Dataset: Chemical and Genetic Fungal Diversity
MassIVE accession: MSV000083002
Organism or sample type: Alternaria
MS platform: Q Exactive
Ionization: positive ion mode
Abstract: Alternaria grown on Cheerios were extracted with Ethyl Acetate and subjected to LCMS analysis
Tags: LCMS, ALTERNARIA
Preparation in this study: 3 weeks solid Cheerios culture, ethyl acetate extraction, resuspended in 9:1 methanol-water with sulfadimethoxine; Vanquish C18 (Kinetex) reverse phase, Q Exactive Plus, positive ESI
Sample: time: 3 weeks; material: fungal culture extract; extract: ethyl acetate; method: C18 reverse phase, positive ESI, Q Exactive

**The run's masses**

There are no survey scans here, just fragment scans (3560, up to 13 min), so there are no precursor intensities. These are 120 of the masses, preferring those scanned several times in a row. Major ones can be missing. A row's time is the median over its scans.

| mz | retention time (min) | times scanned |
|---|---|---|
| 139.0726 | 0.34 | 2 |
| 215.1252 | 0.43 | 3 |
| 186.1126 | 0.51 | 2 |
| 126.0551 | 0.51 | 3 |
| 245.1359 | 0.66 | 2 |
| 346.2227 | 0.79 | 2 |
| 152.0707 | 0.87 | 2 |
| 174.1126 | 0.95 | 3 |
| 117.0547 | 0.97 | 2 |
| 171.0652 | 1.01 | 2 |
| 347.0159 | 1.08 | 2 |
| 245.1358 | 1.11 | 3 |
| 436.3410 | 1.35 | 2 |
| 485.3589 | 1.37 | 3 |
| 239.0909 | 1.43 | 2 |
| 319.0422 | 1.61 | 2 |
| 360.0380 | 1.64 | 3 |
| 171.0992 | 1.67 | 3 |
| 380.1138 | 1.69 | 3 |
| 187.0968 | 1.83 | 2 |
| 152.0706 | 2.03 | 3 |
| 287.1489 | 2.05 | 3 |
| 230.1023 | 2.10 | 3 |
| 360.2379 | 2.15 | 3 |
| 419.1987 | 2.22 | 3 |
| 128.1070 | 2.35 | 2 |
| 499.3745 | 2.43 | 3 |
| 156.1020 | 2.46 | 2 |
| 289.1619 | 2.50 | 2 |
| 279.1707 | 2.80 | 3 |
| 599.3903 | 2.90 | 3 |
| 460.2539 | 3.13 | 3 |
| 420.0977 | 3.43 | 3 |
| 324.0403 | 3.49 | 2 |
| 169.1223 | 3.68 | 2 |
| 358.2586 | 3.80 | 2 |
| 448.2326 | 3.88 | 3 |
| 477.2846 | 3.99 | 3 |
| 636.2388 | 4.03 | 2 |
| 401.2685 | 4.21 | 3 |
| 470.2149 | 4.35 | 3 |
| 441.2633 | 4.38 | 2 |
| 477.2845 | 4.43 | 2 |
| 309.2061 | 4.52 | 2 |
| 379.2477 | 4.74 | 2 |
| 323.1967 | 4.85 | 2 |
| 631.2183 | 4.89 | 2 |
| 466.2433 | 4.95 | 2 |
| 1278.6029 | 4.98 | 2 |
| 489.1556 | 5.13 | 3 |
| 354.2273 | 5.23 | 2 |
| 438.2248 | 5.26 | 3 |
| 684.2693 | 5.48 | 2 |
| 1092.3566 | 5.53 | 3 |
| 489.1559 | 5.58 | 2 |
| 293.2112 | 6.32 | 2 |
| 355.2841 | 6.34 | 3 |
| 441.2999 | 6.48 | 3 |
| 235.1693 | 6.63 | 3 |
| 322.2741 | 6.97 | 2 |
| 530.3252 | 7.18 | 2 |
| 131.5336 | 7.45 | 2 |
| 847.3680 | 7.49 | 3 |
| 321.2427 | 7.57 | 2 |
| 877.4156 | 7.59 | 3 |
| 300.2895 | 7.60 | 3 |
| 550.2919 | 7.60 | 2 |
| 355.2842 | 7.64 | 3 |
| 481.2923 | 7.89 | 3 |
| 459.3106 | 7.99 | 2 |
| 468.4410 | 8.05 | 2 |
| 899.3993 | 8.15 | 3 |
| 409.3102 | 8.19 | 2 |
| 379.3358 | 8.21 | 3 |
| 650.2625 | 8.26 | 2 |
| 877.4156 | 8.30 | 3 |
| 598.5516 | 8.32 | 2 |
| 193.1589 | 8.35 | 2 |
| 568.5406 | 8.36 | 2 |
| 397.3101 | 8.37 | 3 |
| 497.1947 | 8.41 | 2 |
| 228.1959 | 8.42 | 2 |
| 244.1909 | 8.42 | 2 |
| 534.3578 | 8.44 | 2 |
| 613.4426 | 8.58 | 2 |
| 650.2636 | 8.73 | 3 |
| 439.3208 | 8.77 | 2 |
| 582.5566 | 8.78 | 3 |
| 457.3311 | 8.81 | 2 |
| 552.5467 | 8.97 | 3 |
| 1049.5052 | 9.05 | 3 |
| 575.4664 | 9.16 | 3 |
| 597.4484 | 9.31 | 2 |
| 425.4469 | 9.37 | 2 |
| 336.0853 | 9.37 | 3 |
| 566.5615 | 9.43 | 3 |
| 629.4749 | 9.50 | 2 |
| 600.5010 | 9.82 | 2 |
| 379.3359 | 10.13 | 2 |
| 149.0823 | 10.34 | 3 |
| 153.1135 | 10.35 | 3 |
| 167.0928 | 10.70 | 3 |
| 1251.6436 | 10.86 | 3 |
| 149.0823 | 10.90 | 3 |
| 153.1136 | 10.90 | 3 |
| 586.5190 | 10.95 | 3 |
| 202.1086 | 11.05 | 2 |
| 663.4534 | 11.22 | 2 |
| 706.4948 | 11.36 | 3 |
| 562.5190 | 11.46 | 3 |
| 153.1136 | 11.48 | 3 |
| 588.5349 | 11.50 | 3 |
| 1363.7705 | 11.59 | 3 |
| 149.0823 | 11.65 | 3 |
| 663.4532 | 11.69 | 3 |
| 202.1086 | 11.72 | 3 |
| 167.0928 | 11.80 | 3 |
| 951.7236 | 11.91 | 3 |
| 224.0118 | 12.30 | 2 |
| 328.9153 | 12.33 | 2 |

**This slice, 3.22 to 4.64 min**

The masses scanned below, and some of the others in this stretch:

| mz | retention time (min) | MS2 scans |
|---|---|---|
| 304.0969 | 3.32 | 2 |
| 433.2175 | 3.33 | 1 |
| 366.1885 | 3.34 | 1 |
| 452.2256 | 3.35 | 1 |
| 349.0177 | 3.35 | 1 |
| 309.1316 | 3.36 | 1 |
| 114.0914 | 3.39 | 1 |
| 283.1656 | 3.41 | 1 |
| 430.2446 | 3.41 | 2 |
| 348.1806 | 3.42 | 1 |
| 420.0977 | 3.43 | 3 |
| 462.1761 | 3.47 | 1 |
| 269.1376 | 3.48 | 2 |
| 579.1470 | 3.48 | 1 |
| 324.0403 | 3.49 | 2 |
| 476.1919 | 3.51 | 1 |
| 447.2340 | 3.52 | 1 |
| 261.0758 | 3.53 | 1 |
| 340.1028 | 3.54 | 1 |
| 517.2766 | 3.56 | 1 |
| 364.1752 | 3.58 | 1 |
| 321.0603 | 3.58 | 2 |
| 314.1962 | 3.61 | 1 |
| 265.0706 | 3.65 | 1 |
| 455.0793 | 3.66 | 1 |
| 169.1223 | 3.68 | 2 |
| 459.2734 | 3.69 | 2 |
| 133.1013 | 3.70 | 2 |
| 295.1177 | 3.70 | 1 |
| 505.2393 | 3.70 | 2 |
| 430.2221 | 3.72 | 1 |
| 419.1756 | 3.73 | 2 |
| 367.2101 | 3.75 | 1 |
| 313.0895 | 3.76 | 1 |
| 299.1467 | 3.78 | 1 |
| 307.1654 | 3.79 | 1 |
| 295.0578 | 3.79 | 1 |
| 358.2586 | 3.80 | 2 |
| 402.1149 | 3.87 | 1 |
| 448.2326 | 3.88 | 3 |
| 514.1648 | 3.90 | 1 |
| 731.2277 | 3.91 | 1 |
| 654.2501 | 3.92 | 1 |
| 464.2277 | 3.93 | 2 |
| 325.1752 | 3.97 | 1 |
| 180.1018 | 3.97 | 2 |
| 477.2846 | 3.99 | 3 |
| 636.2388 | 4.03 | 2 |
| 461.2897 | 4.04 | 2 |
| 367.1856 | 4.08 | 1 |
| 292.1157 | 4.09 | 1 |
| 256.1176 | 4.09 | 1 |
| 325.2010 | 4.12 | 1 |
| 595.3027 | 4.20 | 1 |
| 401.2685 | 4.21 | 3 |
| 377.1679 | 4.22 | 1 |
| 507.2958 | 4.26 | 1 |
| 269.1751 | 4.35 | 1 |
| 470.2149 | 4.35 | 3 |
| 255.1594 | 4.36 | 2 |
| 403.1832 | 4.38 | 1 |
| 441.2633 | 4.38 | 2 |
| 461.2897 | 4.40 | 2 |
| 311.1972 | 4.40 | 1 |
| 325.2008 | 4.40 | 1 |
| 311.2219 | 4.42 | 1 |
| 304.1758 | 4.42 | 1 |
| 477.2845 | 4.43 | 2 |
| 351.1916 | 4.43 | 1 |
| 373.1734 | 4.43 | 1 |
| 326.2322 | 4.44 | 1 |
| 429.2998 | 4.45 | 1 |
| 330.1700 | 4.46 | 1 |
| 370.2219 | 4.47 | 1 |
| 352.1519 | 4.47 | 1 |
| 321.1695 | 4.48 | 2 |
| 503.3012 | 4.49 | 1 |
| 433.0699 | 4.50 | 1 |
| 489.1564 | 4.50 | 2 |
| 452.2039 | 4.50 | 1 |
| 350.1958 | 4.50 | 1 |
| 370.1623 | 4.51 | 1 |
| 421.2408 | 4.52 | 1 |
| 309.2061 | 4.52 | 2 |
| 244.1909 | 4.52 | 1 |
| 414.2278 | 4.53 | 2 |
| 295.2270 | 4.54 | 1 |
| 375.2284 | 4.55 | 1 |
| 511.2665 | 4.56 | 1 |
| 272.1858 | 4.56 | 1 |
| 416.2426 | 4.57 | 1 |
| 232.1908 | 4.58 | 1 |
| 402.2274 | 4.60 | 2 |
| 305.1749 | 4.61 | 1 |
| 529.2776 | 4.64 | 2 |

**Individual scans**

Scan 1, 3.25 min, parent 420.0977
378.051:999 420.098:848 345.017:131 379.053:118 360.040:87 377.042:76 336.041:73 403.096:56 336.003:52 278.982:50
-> Probably not a sample metabolite as such: iron adduct ion, FeC18H24N2O6+.

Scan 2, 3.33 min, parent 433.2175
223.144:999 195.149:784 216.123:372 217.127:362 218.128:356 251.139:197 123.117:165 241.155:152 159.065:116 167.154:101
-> By mass alone: 167.154 C10H19N2+, 159.065 C7H11O4+, 123.117 C9H15+.

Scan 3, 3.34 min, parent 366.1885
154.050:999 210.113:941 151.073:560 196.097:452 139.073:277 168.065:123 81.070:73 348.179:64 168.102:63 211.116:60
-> By mass alone: 168.102 C9H14NO2+, 168.065 C8H10NO3+, 154.050 C7H8NO3+, 81.070 C6H9+. Tentative formulas, best first: C17H29NNaO6+, score 0.11.

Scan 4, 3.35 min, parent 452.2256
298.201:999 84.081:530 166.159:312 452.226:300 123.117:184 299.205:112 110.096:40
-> [M+Na]+ of C21H35NO8; best candidate, uncertain: COC(=O)CCC(=O)OCCN1C(C)(C)CC(OC(=O)CCC(=O)OC)CC1(C)C.
Structure candidates for C21H35NO8 [M+Na]+, most likely first:
COC(=O)CCC(=O)OCCN1C(C)(C)CC(OC(=O)CCC(=O)OC)CC1(C)C 52%
something else 48%
Assigned peaks:
84.081 C5H10N+
123.117 C9H15+
166.159 C11H20N+
298.201 C16H28NO4+
452.226 precursor

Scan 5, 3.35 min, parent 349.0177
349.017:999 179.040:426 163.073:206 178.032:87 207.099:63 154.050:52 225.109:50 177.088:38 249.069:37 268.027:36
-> Best ion formula, uncertain: C17H11ClN2NaOS+. A better scan would help confirm this.
Structure candidates for C17H11ClN2OS [M+Na]+, most likely first:
N#CC(=C(O)C(Cl)c1ccccc1)c1nc2ccccc2s1 24%
N#CC(C(=O)C(Cl)c1ccccc1)c1nc2ccccc2s1 5%
something else 71%
Assigned peaks:
154.050 C8H7N2Na+•
178.032 C9H8NOS+
179.040 C9H9NOS+•
349.017 precursor

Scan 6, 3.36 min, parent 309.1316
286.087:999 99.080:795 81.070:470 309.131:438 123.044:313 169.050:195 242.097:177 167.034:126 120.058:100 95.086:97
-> Best ion formula, uncertain: C14H22NaO6+. A better scan would help confirm this.
Assigned peaks:
81.070 C6H9+
95.086 C7H11+
99.080 C6H11O+
120.058 C8H8O+•
123.044 C7H7O2+
167.034 C8H7O4+
169.050 C8H9O4+
309.131 precursor

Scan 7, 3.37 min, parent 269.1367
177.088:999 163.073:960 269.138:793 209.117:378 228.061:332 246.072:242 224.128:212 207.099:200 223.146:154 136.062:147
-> By mass alone: 136.062 C5H6N5+.

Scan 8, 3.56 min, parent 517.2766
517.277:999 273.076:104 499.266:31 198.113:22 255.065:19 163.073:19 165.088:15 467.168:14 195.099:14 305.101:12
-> Best ion formula, uncertain: C27H42NaO8+.
Assigned peaks:
163.073 C8H12NaO2+
165.088 C8H14NaO2+
195.099 C9H16NaO3+
255.065 C15H11O4+
273.076 C15H13O5+
305.101 C16H17O6+
499.266 C27H40NaO7+ loss of H2O
517.277 precursor

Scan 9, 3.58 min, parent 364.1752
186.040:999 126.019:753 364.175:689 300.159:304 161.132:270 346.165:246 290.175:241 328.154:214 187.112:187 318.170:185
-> Likely formula C19H25NO6 ([M+H]+, ion C19H26NO6+).
Assigned peaks:
126.019 C5H4NO3+
161.132 C12H17+
186.040 C7H8NO5+
187.112 C13H15O+
290.175 C17H24NO3+ loss of C2H2O3
300.159 C18H22NO3+ loss of CH2O2 + H2O
318.170 C18H24NO4+ loss of CH2O2
328.154 C19H22NO4+ loss of 2 H2O
346.165 C19H24NO5+ loss of H2O
364.175 precursor

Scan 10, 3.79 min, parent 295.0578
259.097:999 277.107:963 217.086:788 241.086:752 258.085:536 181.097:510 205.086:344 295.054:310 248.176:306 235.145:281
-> Not annotated.

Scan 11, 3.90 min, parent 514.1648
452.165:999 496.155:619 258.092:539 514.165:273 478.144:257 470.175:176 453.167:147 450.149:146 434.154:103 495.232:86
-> Ion C23H22F2N7O5+; neutral C23H21F2N7O5, RDBE 16; structure open.
Assigned peaks:
434.154 C22H18F2N7O+ loss of CH4O4
450.149 C22H18F2N7O2+ loss of CH2O2 + H2O
452.165 C22H20F2N7O2+ loss of CH2O3
470.175 C22H22F2N7O3+ loss of CO2
478.144 C23H18F2N7O3+ loss of 2 H2O
496.155 C23H20F2N7O4+ loss of H2O
514.165 precursor

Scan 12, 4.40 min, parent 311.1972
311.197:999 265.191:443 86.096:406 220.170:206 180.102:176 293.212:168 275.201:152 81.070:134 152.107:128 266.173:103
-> Best ion formula, uncertain: C16H27N2O4+. A better scan would help confirm this.
Assigned peaks:
81.070 C6H9+
86.096 C5H12N+
152.107 C9H14NO+
180.102 C10H14NO2+
220.170 C14H22NO+ loss of C2H5NO3
265.191 C15H25N2O2+ loss of CH2O2
311.197 precursor

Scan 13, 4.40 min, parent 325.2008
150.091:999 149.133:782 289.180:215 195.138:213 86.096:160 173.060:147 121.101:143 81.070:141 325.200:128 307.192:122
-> Losses from the precursor: 2 H2O to 289.180. By mass alone: 150.091 C9H12NO+, 149.133 C11H17+, 86.096 C5H12N+, 81.070 C6H9+.

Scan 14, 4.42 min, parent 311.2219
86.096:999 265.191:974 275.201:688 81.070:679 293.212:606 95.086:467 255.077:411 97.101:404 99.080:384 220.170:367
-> Losses from the precursor: H2O to 293.212, 2 H2O to 275.201. By mass alone: 99.080 C6H11O+, 97.101 C7H13+, 95.086 C7H11+, 86.096 C5H12N+, 81.070 C6H9+.

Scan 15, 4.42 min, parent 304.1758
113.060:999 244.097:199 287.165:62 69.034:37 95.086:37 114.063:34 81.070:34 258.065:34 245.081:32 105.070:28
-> [M+NH4]+ of C14H22O6, probably C=C(C)C(=O)OCCOCCOCCOC(=O)C(=C)C. A better scan would help confirm this.
Structure candidates for C14H22O6 [M+NH4]+, most likely first:
C=C(C)C(=O)OCCOCCOCCOC(=O)C(=C)C 72%
something else 28%
Assigned peaks:
113.060 C6H9O2+

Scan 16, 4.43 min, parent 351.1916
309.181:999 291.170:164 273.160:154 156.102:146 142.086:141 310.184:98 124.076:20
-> Losses from the precursor: C2H2O to 309.181, C2H4O2 to 291.170. Tentative formulas, best first: C18H27N2O5+, score 0.84. Top candidate: [M+H]+ of C18H26N2O5. Under C18H27N2O5+: assigned ions: 309.181 C16H25N2O4+, 291.170 C16H23N2O3+, 273.160 C16H21N2O2+, 156.102 C8H14NO2+, 142.086 C7H12NO2+.

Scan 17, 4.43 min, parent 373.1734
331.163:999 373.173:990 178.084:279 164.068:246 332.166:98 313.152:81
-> Best ion formula, uncertain: C18H26N2NaO5+.
Structure candidates for C18H26N2O5 [M+Na]+, most likely first:
COC(=O)C(Cc1ccc(O)cc1)NC(=O)C(CC(C)C)NC(C)=O 6%
COc1ccc(N(CCC(=O)NCC2CCCO2)C(C)=O)c(OC)c1 5%
COc1ccc(N(CCNC(=O)C2CCOCC2)C(C)=O)c(OC)c1 4%
something else 85%
Assigned peaks:
164.068 C7H11NNaO2+
178.084 C8H13NNaO2+
313.152 C16H22N2NaO3+ loss of C2H4O2
331.163 C16H24N2NaO4+ loss of C2H2O
373.173 precursor

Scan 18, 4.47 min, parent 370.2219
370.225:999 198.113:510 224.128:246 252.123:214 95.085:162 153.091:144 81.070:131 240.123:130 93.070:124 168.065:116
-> Best ion formula, uncertain: C19H32NO6+.
Assigned peaks:
81.070 C6H9+
93.070 C7H9+
95.085 C7H11+
153.091 C9H13O2+
168.065 C8H10NO3+
198.113 C10H16NO3+
224.128 C12H18NO3+
240.123 C12H18NO4+
252.123 C13H18NO4+
370.225 precursor

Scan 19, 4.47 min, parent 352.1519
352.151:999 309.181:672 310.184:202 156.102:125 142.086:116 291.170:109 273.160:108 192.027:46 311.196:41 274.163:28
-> Best ion formula, uncertain: C19H23NNaO4+.

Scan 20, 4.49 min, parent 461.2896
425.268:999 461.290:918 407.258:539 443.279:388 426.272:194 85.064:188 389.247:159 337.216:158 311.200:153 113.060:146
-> Likely formula C27H40O6 ([M+H]+, ion C27H41O6+). Likely class: Steroids and steroid derivatives.
Assigned peaks:
113.060 C6H9O2+
311.200 C21H27O2+
389.247 C27H33O2+
407.258 C27H35O3+ loss of 3 H2O
425.268 C27H37O4+ loss of 2 H2O
443.279 C27H39O5+ loss of H2O
461.290 precursor

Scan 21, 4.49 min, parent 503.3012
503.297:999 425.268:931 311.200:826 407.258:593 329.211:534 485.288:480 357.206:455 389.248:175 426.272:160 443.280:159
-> Losses from the precursor: C2H4O2 to 443.280. Tentative formulas, best first: C29H43O7+, score 0.76; C30H39N4O3+, score 0.22. Under C29H43O7+: assigned ions: 443.280 C27H39O5+, 425.268 C27H37O4+, 407.258 C27H35O3+, 389.248 C27H33O2+, 357.206 C22H29O4+, 329.211 C21H29O3+, 311.200 C21H27O2+.

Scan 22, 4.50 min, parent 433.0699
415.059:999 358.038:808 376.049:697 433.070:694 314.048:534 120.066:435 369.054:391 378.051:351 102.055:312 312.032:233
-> Likely formula C19H16N2O8S ([M+H]+, ion C19H17N2O8S+).
Assigned peaks:
102.055 C4H8NO2+
312.032 C16H10NO4S+
314.048 C16H12NO4S+
358.038 C17H12NO6S+ loss of C2H5NO2
369.054 C18H13N2O5S+ loss of CH2O2 + H2O
376.049 C17H14NO7S+ loss of C2H3NO
378.051 C16H14N2O7S+•
415.059 C19H15N2O7S+ loss of H2O
433.070 precursor

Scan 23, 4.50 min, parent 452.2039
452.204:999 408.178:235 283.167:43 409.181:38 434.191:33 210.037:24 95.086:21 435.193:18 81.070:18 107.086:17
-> Likely formula C24H31NO6 ([M+Na]+, ion C24H31NNaO6+).
Assigned peaks:
81.070 C6H9+
95.086 C7H11+
107.086 C8H11+
210.037 C7H9NNaO5+
283.167 C17H24NaO2+
408.178 C22H27NNaO5+ loss of C2H4O
452.204 precursor

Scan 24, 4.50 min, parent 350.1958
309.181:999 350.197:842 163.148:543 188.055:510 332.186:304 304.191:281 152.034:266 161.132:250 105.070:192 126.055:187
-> Likely formula C19H27NO5 ([M+H]+, ion C19H28NO5+).
Assigned peaks:
105.070 C8H9+
126.055 C6H8NO2+
152.034 C7H6NO3+
161.132 C12H17+
163.148 C12H19+
188.055 C7H10NO5+
304.191 C18H26NO3+ loss of CH2O2
332.186 C19H26NO4+ loss of H2O
350.197 precursor

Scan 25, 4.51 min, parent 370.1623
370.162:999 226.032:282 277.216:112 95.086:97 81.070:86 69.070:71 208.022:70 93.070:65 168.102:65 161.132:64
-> Best ion formula, uncertain: C19H25NNaO5+. This ion alone may not settle the call.
Assigned peaks:
69.070 C5H9+
81.070 C6H9+
93.070 C7H9+
95.086 C7H11+
161.132 C12H17+
168.102 C9H14NO2+
208.022 C7H7NNaO5+
370.162 precursor

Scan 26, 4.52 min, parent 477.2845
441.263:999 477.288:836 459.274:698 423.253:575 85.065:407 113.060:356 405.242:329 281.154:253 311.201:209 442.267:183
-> Losses from the precursor: H2O to 459.274, 2 H2O to 441.263, 3 H2O to 423.253. By mass alone: 113.060 C6H9O2+, 85.065 C5H9O+.

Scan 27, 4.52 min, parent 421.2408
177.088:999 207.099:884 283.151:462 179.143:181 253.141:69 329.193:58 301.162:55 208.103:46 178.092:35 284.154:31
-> [M+H]+ of C16H32N6O7, probably COCOCN(COC)c1nc(N(COC)COC)nc(N(COC)COC)n1. Likely class: Organonitrogen compounds.
Structure candidates for C16H32N6O7 [M+H]+, most likely first:
COCOCN(COC)c1nc(N(COC)COC)nc(N(COC)COC)n1 75%
something else 25%
Assigned peaks:
177.088 C7H9N6+
179.143 C12H19O+
207.099 C8H11N6O+
301.162 C11H21N6O4+
329.193 C13H25N6O4+ loss of C3H8O3

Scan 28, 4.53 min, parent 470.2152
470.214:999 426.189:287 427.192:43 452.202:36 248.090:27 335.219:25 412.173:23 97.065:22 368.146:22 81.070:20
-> Best ion formula, uncertain: C24H33NNaO7+. A better scan would help confirm this.
Assigned peaks:
81.070 C6H9+
97.065 C6H9O+
248.090 C11H15NNaO4+
368.146 C19H23NNaO5+
412.173 C21H27NNaO6+ loss of C3H6O
426.189 C22H29NNaO6+ loss of C2H4O
470.214 precursor

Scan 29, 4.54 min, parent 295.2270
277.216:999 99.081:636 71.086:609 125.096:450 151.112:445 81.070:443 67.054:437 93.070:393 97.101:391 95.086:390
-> A weak lead: FA 18:3;O, C18H30O3, [M+H]+.
Assigned peaks:
67.054 C5H7+
71.086 C5H11+
81.070 C6H9+
93.070 C7H9+
95.086 C7H11+
97.101 C7H13+
99.081 C6H11O+
125.096 C8H13O+
151.112 C10H15O+
277.216 C18H29O2+ loss of H2O

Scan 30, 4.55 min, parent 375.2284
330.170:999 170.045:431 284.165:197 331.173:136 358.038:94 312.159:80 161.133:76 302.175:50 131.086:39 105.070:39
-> Losses from the precursor: C2H7N to 330.170, C3H9NO2 to 284.165. By mass alone: 170.045 C7H8NO4+, 161.133 C12H17+. Tentative formulas, best first: C21H31N2O4+, score 0.16.

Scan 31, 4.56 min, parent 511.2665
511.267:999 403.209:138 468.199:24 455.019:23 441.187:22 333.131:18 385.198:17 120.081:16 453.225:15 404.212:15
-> By mass alone: 120.081 C8H10N+.

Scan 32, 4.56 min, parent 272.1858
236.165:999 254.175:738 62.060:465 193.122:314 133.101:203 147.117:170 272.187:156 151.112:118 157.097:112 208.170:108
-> A weak lead: NAE 12:2;O2, C14H25NO4, [M+H]+.
Assigned peaks:
62.060 C2H8NO+
133.101 C10H13+
147.117 C11H15+
151.112 C10H15O+
193.122 C12H17O2+
208.170 C13H22NO+ loss of CH2O2 + H2O
236.165 C14H22NO2+ loss of 2 H2O
254.175 C14H24NO3+ loss of H2O
272.187 precursor

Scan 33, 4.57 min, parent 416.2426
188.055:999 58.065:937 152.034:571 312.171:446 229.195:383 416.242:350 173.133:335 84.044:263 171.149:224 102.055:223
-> Best ion formula, uncertain: C24H34NO5+. A better scan would help confirm this.
Assigned peaks:
58.065 C3H8N+
84.044 C4H6NO+
102.055 C4H8NO2+
152.034 C7H6NO3+
173.133 C13H17+
188.055 C7H10NO5+
229.195 C17H25+
416.242 precursor

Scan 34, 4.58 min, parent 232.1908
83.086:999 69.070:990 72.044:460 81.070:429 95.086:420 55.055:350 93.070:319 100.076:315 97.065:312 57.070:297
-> Likely formula C12H25NO3 ([M+H]+, ion C12H26NO3+).
Assigned peaks:
55.055 C4H7+
57.070 C4H9+
69.070 C5H9+
72.044 C3H6NO+
81.070 C6H9+
83.086 C6H11+
93.070 C7H9+
95.086 C7H11+
97.065 C6H9O+
100.076 C5H10NO+

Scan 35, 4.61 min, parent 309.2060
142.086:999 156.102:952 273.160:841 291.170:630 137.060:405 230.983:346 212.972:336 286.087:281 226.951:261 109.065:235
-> Best ion formula, uncertain: C18H29O4+. Much of the strong signal is not assigned to this ion.

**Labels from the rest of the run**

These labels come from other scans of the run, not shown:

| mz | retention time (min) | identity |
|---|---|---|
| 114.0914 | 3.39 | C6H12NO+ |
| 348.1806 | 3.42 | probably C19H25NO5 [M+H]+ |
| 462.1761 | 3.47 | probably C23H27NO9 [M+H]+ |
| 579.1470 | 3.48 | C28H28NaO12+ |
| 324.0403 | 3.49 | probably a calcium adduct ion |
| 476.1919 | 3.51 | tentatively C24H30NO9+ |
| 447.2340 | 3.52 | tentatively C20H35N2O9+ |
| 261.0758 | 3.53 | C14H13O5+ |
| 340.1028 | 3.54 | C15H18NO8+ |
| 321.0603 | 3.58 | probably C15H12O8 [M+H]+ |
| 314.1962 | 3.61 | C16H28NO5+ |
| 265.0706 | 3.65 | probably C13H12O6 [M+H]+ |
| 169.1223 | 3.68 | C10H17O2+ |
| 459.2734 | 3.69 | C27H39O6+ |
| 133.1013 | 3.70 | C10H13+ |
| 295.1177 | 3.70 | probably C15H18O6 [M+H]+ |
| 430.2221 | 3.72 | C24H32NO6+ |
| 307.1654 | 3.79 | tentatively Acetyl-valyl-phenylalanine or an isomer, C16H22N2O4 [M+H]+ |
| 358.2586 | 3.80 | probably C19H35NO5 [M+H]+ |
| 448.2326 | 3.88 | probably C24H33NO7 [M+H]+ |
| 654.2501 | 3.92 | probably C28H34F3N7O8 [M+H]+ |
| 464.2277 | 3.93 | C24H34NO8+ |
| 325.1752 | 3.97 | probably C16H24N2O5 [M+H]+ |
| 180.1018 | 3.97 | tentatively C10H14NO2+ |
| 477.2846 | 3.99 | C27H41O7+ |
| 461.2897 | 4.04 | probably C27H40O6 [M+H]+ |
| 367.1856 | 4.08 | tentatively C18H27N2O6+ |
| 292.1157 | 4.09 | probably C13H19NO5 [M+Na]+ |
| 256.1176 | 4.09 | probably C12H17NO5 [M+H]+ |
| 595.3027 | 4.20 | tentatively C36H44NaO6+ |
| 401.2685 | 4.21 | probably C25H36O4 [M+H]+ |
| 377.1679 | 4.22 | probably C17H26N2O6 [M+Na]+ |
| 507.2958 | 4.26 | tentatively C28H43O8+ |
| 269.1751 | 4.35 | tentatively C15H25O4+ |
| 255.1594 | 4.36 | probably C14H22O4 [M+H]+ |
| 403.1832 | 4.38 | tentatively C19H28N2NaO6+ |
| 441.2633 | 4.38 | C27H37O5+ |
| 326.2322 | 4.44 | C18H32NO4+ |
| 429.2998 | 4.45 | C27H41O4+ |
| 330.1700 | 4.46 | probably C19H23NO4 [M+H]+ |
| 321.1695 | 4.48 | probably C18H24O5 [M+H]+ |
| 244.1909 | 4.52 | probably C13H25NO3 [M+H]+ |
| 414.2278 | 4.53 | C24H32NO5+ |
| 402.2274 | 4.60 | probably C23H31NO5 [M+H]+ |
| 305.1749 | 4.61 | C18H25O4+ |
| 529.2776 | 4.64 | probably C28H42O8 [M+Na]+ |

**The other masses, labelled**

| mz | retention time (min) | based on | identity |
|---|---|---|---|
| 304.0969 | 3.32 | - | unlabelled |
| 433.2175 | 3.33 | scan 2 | unlabelled |
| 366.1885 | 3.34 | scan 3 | unlabelled |
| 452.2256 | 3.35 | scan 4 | tentatively COC(=O)CCC(=O)OCCN1C(C)(C)CC(OC(=O)CCC(=O)OC)CC1(C)C, C21H35NO8 [M+Na]+, usually a lab contaminant |
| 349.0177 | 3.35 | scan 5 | tentatively C17H11ClN2NaOS+ |
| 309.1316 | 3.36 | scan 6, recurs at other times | tentatively C14H22NaO6+ (perhaps background, or a peak's tail) |
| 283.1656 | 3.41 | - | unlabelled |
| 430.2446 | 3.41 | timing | probably [M+H]+ of the molecule that gives 452.2256 (C21H35NO8), usually a lab contaminant |
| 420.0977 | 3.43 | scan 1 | probably an iron adduct ion |
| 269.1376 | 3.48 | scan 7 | unlabelled |
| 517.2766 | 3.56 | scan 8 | tentatively C27H42NaO8+ |
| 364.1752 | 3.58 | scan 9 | probably C19H25NO6 [M+H]+ |
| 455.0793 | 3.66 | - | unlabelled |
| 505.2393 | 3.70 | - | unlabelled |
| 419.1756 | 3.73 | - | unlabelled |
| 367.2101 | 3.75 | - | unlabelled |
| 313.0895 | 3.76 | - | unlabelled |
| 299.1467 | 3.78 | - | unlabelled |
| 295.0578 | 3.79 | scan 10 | unlabelled |
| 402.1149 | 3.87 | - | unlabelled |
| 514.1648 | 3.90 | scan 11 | C23H22F2N7O5+ |
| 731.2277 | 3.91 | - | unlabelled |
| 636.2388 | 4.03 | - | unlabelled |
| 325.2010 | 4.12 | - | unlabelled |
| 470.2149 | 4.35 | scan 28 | tentatively C24H33NNaO7+ |
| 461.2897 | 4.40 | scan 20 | probably C27H40O6 [M+H]+ |
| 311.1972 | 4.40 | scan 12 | tentatively C16H27N2O4+ |
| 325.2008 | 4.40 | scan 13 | unlabelled |
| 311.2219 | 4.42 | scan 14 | unlabelled |
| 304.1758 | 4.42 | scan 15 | likely C=C(C)C(=O)OCCOCCOCCOC(=O)C(=C)C, C14H22O6 [M+NH4]+, usually a lab contaminant |
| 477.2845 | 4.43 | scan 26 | unlabelled |
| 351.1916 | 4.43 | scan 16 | unlabelled |
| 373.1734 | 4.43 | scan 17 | tentatively C18H26N2NaO5+ |
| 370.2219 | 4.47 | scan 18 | tentatively C19H32NO6+ |
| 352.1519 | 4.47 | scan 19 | tentatively C19H23NNaO4+ |
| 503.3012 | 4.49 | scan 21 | unlabelled |
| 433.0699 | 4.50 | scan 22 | probably C19H16N2O8S [M+H]+ |
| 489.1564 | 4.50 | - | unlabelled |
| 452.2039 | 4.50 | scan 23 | probably C24H31NO6 [M+Na]+ |
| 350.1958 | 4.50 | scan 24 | probably C19H27NO5 [M+H]+ |
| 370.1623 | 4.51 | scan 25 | tentatively C19H25NNaO5+ |
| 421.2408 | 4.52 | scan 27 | likely COCOCN(COC)c1nc(N(COC)COC)nc(N(COC)COC)n1, C16H32N6O7 [M+H]+, usually a lab contaminant |
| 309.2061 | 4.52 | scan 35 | tentatively C18H29O4+ (the spectrum may be mixed) |
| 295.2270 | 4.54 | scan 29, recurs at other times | tentatively FA 18:3;O, C18H30O3 [M+H]+ (perhaps background, or a peak's tail) |
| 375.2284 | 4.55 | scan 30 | unlabelled |
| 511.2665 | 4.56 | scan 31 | unlabelled |
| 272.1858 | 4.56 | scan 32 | tentatively NAE 12:2;O2, C14H25NO4 [M+H]+ |
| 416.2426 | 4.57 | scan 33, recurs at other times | tentatively C24H34NO5+ (perhaps background, or a peak's tail) |
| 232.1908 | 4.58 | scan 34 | probably C12H25NO3 [M+H]+ |

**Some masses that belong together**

- At 3.35 min, 2 masses probably come from one molecule, tentatively COC(=O)CCC(=O)OCCN1C(C)(C)CC(OC(=O)CCC(=O)OC)CC1(C)C (C21H35NO8), usually a lab contaminant: 452.2256 [M+Na]+ and 430.2446 [M+H]+.